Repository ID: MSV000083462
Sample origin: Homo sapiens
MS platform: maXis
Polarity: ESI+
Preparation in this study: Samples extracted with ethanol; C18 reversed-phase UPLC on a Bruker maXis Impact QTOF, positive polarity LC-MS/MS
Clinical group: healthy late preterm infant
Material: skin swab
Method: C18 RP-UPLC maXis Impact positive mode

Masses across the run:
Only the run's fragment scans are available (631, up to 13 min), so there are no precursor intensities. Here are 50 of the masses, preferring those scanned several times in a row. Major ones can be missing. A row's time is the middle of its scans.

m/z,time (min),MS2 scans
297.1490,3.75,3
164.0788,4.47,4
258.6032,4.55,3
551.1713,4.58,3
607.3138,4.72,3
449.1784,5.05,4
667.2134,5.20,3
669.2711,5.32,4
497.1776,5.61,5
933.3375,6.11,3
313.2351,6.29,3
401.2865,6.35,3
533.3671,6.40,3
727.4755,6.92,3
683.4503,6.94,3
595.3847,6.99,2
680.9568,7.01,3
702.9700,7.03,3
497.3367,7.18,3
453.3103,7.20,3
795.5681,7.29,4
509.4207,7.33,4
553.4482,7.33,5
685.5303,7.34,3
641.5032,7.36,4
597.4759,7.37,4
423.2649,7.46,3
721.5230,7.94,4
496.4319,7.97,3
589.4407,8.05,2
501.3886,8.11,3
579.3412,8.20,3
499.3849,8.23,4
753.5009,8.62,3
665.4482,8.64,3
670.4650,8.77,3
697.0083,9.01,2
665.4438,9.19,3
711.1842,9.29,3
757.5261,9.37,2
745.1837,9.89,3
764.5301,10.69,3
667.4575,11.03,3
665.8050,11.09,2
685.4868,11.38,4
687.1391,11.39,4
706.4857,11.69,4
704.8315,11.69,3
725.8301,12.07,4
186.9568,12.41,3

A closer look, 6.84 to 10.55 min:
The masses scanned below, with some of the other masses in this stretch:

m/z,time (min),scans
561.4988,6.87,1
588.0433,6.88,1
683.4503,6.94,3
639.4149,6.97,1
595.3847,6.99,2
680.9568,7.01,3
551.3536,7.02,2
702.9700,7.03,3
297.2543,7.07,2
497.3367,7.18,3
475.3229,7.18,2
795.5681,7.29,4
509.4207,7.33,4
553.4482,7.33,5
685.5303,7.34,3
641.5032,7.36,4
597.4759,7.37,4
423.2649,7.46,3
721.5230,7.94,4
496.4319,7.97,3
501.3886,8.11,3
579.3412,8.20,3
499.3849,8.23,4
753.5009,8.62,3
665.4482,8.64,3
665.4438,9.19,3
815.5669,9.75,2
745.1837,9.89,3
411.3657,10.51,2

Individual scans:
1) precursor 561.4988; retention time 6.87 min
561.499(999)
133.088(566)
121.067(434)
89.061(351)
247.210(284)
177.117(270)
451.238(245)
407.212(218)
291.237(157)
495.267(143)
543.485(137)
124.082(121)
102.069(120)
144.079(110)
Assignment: Losses from the precursor: H2O to 543.485. Small ions: 89.061 C4H9O2+. Often a marker: 89.061 (polyethylene glycol unit); isomers are possible. No confident formula. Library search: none.

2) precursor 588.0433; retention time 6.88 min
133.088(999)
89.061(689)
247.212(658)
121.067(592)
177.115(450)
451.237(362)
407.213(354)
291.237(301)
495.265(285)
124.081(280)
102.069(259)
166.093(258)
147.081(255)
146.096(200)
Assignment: Small ions: 89.061 C4H9O2+. Often a marker: 89.061 (polyethylene glycol unit); isomers are possible. No confident formula. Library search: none.

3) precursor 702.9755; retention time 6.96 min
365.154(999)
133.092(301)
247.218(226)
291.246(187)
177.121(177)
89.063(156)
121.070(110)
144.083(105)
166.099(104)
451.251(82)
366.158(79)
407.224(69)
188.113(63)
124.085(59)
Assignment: Formula C20H23BrF2N2O16 ([M+K]+), rings plus double bonds: 9. No structure assigned.
Assigned peaks: 177.121 C8H15F2N2+; 166.099 C8H17KN+; 144.083 C7H11FNO+

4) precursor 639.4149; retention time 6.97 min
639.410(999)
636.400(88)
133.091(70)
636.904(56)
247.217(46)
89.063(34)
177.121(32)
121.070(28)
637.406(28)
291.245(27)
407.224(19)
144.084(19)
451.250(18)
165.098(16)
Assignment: Best ion formula, uncertain: C33H60NaO10+. A better scan would help confirm this.

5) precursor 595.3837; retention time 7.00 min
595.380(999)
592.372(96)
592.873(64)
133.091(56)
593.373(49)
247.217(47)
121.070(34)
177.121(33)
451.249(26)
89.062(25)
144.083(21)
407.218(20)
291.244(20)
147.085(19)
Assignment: Best ion formula, uncertain: C31H56NaO9+. A better scan would help confirm this.

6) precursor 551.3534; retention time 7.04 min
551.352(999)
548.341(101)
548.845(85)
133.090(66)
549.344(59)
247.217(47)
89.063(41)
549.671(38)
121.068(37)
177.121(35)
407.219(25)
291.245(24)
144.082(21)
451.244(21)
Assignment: Best ion formula, uncertain: C29H52NaO8+. This ion alone may not settle the call.

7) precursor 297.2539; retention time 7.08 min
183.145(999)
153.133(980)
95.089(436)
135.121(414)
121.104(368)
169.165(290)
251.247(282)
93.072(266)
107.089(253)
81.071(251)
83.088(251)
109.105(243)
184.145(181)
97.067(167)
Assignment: Losses from the precursor: CH2O2 to 251.247. Small ions: 81.071 C6H9+. No confident formula. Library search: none.

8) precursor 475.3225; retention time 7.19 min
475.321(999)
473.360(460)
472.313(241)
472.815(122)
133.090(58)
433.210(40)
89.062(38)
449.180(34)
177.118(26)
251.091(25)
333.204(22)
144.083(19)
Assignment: Best ion formula, uncertain: C27H43N2O5+. This spectrum alone may not be enough to confirm it.

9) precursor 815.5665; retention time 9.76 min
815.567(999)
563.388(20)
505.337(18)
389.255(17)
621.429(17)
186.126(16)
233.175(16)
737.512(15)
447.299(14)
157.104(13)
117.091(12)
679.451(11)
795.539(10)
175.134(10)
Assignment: Best ion formula, uncertain: C46H81NaO8P+. This ion alone may not settle the call.
Assigned peaks: 815.567 C46H81NaO8P+ (precursor); 505.337 C28H51NaO4P+; 233.175 C12H25O4+; 175.134 C9H19O3+; 117.091 C6H13O2+

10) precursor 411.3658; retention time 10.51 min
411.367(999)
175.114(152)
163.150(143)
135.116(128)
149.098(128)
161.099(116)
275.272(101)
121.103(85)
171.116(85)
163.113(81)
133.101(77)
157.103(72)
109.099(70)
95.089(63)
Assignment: C29H47O+; most likely C29H46O as [M+H]+. No structure assigned. A better scan would help confirm this.
Possible structures for C29H46O [M+H]+ (probability): Stigmasta-4,6-dien-3-one, CCC(CCC(C)C1CCC2C3C=CC4=CC(=O)CCC4(C)C3CCC12C)C(C)C, p=35%; Stigmasta-3,5-dien-7-one, CCC(CCC(C)C1CCC2C3C(=O)C=C4C=CCCC4(C)C3CCC12C)C(C)C, p=6%; other, p=59%
Assigned peaks: 411.367 C29H47O+ (precursor); 275.272 C20H35+ loss of C9H12O; 175.114 C12H15O+; 171.116 C13H15+; 163.150 C12H19+; 163.113 C11H15O+; 157.103 C12H13+; 149.098 C10H13O+; 135.116 C10H15+; 133.101 C10H13+; 121.103 C9H13+

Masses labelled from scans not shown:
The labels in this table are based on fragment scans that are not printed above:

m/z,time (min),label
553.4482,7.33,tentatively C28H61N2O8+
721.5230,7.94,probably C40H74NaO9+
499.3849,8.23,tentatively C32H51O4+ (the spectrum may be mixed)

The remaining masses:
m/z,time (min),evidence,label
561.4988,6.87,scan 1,not assigned
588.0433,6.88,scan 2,not assigned
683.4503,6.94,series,"probably an ethoxylated polymer, in a series 44.026 Da apart in neutral mass"
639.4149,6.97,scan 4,tentatively C33H60NaO10+
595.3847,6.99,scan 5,tentatively C31H56NaO9+
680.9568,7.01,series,"probably an ethoxylated polymer, in a series 44.026 Da apart in neutral mass"
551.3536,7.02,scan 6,tentatively C29H52NaO8+
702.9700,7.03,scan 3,probably C20H23BrF2N2O16 [M+K]+
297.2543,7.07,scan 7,not assigned
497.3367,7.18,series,"probably an ethoxylated polymer, in a series 44.026 Da apart in neutral mass"
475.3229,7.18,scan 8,tentatively C27H43N2O5+
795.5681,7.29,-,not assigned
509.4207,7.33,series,"probably an ethoxylated polymer, in a series 44.026 Da apart in neutral mass"
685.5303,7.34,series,"probably an ethoxylated polymer, in a series 44.026 Da apart in neutral mass"
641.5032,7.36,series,"probably an ethoxylated polymer, in a series 44.026 Da apart in neutral mass"
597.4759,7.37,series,"probably an ethoxylated polymer, in a series 44.026 Da apart in neutral mass"
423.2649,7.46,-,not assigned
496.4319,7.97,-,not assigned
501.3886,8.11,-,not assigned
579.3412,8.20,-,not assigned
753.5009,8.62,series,"probably an ethoxylated polymer, in a series 44.026 Da apart in neutral mass"
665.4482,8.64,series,"probably an ethoxylated polymer, in a series 44.026 Da apart in neutral mass"
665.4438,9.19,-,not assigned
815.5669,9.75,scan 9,tentatively C46H81NaO8P+
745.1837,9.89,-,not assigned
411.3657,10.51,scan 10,probably C29H46O [M+H]+